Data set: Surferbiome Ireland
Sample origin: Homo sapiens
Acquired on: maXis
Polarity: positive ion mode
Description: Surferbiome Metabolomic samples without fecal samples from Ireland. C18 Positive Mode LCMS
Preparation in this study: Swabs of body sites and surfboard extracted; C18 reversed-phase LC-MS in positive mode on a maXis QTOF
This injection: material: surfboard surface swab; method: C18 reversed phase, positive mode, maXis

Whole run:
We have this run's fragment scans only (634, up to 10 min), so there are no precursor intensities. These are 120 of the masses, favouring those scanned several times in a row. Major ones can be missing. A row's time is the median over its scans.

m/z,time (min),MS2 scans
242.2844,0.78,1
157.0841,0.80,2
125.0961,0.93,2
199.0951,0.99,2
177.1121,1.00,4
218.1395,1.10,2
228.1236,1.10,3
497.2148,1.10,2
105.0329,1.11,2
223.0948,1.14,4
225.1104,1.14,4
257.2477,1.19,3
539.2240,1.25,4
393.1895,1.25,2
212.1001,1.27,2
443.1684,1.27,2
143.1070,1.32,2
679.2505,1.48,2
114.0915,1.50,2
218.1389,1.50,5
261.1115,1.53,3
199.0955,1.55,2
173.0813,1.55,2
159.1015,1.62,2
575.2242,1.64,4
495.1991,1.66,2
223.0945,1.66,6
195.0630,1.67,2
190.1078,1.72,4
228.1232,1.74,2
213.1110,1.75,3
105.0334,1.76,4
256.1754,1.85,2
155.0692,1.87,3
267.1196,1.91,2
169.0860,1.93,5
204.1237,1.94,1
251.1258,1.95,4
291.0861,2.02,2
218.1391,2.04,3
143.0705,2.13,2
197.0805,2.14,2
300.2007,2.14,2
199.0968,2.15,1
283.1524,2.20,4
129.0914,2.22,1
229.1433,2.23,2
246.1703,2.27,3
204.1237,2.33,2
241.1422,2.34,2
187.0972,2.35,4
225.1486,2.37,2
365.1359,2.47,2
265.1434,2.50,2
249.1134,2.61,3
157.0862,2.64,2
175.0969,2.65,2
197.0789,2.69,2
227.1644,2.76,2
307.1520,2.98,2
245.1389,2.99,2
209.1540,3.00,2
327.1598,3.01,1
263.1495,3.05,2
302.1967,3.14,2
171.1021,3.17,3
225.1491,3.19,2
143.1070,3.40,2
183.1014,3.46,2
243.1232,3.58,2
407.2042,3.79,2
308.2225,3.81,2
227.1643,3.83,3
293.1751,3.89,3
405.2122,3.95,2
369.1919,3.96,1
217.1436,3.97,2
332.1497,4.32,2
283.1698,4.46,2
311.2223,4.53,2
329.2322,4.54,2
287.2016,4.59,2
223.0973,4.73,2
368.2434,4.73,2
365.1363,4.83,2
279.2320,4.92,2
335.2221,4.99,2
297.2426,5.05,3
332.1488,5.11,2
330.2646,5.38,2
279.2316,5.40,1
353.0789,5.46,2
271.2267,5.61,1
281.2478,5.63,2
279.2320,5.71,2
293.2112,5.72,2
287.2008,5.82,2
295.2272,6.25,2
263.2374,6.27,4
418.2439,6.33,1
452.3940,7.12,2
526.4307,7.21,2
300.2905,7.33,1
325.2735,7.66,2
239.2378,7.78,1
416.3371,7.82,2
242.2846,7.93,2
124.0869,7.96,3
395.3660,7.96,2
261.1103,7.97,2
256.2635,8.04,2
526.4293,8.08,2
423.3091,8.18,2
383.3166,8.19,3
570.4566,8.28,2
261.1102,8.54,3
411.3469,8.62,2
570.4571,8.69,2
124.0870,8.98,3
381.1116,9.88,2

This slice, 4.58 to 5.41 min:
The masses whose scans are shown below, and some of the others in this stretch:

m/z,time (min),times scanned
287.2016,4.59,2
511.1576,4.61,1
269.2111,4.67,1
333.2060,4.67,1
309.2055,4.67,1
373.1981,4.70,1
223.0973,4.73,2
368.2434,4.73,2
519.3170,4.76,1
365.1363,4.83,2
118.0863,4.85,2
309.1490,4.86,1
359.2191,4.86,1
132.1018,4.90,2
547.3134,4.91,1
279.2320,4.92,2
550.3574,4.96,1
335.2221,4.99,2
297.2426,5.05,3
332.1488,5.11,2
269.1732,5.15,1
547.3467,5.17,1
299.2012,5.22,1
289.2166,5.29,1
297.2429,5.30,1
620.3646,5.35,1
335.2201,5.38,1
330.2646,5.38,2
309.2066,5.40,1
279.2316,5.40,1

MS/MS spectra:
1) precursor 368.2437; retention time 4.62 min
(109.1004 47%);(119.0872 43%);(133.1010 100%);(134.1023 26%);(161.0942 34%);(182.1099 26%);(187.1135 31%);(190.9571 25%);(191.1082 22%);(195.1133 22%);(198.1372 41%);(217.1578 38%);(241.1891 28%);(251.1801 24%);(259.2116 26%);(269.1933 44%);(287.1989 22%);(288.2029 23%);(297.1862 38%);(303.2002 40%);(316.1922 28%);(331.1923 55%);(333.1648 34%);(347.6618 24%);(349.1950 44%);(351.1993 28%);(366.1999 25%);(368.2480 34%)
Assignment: Best ion formula, uncertain: C20H34NO5+. Much of the strong signal is not assigned to this ion.

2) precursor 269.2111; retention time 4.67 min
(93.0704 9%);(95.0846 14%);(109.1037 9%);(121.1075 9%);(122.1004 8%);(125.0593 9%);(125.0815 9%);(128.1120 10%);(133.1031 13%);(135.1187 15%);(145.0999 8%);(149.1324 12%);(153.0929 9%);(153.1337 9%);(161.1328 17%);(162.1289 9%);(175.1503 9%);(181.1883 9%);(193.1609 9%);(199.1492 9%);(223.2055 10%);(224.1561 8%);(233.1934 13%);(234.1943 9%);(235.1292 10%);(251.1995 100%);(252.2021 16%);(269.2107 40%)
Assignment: Ion formula C16H29O3+; adduct and structure open.
Structure candidates for C16H28O3 [M+H]+, most likely first: 2-heptyl-6-hydroxy-2,3,6,7,8,9-hexahydrooxecin-10-one, CCCCCCCC1CC=CC(O)CCCC(=O)O1, p=29%; 4-hydroxy-2-undecyl-2,3-dihydropyran-6-one, CCCCCCCCCCCC1CC(O)=CC(=O)O1, p=4%; not listed, p=67%
Assigned peaks: 93.0704 C7H9+; 95.0846 C7H11+; 125.0593 C7H9O2+; 149.1324 C11H17+; 199.1492 C15H19+; 223.2055 C15H27O+ (CH2O2 lost); 251.1995 C16H27O2+ (H2O lost); 269.2107 precursor

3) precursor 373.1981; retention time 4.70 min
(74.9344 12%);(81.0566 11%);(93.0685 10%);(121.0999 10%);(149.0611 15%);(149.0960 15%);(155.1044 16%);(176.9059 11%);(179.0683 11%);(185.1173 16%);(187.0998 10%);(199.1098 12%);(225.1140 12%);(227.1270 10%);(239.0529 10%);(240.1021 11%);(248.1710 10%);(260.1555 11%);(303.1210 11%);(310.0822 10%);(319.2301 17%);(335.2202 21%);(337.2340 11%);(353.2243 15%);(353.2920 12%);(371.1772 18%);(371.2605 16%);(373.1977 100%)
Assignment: Best ion formula, uncertain: C20H30NaO5+. This ion alone may not settle the call.

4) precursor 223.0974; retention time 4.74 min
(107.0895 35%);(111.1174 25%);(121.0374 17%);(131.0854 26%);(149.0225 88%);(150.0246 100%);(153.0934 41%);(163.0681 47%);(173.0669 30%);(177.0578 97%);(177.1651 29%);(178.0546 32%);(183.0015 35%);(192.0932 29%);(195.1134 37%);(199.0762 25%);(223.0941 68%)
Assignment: Small ions: 131.0854 C10H11+.

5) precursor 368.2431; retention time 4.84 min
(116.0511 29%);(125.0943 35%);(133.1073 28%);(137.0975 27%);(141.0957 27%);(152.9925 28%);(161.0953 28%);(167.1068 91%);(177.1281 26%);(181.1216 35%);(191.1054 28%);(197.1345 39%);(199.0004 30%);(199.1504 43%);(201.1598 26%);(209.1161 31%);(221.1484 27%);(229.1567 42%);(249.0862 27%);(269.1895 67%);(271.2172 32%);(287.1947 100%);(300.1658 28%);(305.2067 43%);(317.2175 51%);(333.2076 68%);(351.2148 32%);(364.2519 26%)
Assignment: Best ion formula, uncertain: C20H34NO5+. Much of the strong signal is not assigned to this ion.

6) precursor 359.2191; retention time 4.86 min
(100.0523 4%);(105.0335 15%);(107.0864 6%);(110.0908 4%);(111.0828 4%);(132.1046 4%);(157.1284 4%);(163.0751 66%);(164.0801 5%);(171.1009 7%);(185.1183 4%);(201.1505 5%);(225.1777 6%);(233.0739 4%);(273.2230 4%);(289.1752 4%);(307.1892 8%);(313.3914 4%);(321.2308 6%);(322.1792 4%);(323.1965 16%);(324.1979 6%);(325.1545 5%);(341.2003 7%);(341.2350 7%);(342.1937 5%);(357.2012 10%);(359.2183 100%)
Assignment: Losses from the precursor: 2 H2O to 323.1965. Formula candidates: C17H31N2O6+, score 0.58. Top candidate: [M+H]+ of C17H30N2O6. If C17H31N2O6+: assigned product ions: 323.1965 C17H27N2O4+, 289.1752 C13H25N2O5+, 185.1183 C10H17O3+, 171.1009 C9H15O3+, 163.0751 C10H11O2+, 107.0864 C8H11+, 105.0335 C7H5O+.

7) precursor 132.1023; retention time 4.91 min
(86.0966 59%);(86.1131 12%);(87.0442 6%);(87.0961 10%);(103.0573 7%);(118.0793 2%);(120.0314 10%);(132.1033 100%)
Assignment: Ion C6H14NO2+, likely [M+H]+ of C6H13NO2; structure open.
Structure candidates for C6H13NO2 [M+H]+, most likely first: Leucine, CC(C)CC(N)C(=O)O, p=45%; Isoleucine, CCC(C)C(N)C(=O)O, p=12%; butylaminomethyl formate, CCCCNCOC=O, p=4%; not listed, p=39%
Assigned peaks: 86.0966 C5H12N+ (CH2O2 lost); 87.0442 C4H7O2+ (C2H7N lost); 132.1033 precursor

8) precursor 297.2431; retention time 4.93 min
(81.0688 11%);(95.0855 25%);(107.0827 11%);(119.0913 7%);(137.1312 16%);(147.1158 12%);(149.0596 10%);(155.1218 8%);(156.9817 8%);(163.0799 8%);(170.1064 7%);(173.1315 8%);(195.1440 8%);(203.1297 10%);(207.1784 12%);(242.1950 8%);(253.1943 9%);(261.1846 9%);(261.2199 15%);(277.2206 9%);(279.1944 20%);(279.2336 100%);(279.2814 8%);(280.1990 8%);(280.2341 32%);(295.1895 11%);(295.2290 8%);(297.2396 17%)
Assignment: Ion formula C18H33O3+; adduct and structure open.
Assigned peaks: 95.0855 C7H11+; 147.1158 C11H15+; 261.2199 C18H29O+ (2 H2O lost); 279.2336 C18H31O2+ (H2O lost); 297.2396 precursor

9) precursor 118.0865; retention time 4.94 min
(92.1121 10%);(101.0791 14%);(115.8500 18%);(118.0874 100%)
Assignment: Best ion formula, uncertain: C5H12NO2+.

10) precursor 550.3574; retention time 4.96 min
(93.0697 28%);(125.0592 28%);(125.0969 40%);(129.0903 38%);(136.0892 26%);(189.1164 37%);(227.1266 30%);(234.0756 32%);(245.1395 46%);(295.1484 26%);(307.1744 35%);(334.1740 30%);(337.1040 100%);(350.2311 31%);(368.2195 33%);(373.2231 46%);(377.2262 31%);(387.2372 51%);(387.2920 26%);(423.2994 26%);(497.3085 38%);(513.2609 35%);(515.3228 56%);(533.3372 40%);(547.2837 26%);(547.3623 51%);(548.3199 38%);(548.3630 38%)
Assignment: Small ions: 125.0969 C8H13O+, 93.0697 C7H9+.

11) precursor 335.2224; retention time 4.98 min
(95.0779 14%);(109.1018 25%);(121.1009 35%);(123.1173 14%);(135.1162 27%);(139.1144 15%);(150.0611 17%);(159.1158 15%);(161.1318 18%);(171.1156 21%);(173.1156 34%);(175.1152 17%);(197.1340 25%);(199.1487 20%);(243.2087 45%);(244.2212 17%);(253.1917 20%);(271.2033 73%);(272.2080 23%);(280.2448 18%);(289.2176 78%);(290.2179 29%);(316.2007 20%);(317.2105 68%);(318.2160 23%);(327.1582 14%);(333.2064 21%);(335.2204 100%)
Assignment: Ion formula C20H31O4+; adduct and structure open. A better scan would help confirm this.

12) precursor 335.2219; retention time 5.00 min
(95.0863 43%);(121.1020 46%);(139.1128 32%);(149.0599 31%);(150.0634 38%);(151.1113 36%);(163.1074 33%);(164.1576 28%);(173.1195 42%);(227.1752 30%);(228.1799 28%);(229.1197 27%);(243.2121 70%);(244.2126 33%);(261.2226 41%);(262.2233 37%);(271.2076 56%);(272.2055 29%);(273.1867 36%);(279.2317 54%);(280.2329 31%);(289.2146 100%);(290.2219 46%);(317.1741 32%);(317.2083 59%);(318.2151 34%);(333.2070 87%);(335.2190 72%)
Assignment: Losses from the precursor: CH2O2 to 289.2146. Formula candidates: C20H31O4+, score 0.91. Top candidate: [M+H]+ of C20H30O4. If C20H31O4+: fragment formulas: 289.2146 C19H29O2+, 279.2317 C18H31O2+, 261.2226 C18H29O+, 243.2121 C18H27+, 151.1113 C10H15O+, 149.0599 C9H9O2+, 121.1020 C9H13+, 95.0863 C7H11+.

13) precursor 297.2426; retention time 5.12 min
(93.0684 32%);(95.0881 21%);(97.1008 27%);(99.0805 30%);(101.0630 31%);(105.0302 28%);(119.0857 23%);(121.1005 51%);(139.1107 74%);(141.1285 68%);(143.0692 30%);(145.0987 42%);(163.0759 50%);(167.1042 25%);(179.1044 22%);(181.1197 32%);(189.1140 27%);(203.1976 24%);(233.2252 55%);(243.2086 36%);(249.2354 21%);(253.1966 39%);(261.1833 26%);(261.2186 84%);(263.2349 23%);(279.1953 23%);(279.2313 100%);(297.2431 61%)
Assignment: Ion formula C18H33O3+; adduct and structure open. A better scan would help confirm this.

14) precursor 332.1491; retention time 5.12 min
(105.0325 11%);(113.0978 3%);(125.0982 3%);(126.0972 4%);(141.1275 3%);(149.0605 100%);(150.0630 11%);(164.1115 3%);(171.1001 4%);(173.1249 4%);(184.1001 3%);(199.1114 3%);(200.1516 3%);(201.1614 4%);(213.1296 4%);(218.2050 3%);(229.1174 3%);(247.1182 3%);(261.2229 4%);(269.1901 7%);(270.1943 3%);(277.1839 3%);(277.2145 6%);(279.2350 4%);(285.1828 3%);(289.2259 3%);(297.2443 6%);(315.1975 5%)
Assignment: Best ion formula, uncertain: C18H22NO5+.
Assigned peaks: 105.0325 C7H5O+; 149.0605 C9H9O2+

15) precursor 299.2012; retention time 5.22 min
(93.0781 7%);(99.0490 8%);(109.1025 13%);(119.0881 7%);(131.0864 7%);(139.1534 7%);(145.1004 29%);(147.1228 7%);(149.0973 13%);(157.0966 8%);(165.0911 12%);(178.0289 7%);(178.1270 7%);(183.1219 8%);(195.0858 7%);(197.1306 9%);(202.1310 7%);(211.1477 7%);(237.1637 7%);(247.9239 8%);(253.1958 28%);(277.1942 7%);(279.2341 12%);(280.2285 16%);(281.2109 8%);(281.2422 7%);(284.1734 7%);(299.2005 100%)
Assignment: Ion formula C20H27O2+; adduct and structure open.

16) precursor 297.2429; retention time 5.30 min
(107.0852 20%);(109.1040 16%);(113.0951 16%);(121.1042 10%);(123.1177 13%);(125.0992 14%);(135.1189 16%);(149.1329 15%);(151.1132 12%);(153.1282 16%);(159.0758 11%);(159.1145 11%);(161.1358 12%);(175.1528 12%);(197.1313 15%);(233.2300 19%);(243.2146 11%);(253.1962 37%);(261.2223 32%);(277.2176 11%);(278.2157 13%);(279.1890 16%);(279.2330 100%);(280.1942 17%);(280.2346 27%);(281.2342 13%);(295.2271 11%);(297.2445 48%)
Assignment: Ion formula C18H33O3+; adduct and structure open.

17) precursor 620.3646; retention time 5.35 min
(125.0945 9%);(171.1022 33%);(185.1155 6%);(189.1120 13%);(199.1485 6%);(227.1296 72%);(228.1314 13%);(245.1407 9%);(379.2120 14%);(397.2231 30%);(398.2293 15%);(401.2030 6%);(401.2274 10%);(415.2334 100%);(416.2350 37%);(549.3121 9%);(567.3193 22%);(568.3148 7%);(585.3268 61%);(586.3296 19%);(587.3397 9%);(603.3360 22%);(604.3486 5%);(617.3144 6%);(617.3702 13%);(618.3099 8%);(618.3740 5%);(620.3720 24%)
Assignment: Ion formula C30H54NO12+; adduct and structure open.
Assigned peaks: 171.1022 C9H15O3+; 189.1120 C9H17O4+; 199.1485 C15H19+; 227.1296 C15H17NO+•; 397.2231 C21H33O7+; 398.2293 C21H34O7+•; 401.2030 C16H33O11+; 415.2334 C21H35O8+; 567.3193 C30H47O10+ (2 H2O + NH3 lost); 568.3148 C29H46NO10+; 585.3268 C30H49O11+ (H2O + NH3 lost); 603.3360 C30H51O12+ (NH3 lost)

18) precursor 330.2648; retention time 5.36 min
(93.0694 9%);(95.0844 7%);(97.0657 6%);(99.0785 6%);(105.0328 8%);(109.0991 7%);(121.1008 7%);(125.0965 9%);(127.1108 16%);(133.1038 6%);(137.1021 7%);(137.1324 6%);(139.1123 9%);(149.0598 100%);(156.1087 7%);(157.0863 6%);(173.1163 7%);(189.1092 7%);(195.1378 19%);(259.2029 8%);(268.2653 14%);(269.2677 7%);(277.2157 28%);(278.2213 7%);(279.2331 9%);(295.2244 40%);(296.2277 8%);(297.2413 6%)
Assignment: Best ion formula, uncertain: C18H36NO4+.
Assigned peaks: 93.0694 C7H9+; 97.0657 C6H9O+; 105.0328 C7H5O+; 121.1008 C9H13+; 125.0965 C8H13O+; 127.1108 C8H15O+; 137.1324 C10H17+; 139.1123 C9H15O+; 149.0598 C9H9O2+; 157.0863 C8H13O3+; 173.1163 C9H17O3+; 277.2157 C18H29O2+ (2 H2O + NH3 lost)

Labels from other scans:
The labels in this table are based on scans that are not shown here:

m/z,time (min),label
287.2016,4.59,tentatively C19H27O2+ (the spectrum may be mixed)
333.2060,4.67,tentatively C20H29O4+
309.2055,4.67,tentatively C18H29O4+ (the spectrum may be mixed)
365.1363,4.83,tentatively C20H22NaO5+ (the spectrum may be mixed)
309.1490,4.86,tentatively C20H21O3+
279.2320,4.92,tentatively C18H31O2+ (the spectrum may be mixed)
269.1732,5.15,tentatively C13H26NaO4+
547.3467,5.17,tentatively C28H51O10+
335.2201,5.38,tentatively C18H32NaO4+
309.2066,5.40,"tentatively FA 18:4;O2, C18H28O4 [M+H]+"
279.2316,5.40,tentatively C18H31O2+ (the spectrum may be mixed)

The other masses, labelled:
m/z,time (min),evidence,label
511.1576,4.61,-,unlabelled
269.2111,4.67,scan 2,C16H29O3+
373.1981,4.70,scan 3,tentatively C20H30NaO5+
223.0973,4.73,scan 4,unlabelled
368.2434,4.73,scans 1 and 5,tentatively C20H34NO5+ (the spectrum may be mixed)
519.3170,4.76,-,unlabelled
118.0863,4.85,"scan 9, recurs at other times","tentatively C5H12NO2+ (perhaps background, or a peak's tail)"
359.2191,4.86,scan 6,unlabelled
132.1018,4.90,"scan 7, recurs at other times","probably C6H13NO2 [M+H]+ (perhaps background, or a peak's tail)"
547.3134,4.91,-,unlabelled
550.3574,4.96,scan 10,unlabelled
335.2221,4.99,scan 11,probably C20H31O4+
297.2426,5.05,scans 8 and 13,C18H33O3+
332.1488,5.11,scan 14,tentatively C18H22NO5+
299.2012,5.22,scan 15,probably C20H27O2+
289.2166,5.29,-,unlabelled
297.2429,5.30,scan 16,probably C18H33O3+
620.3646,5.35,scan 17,C30H54NO12+
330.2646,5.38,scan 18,tentatively C18H36NO4+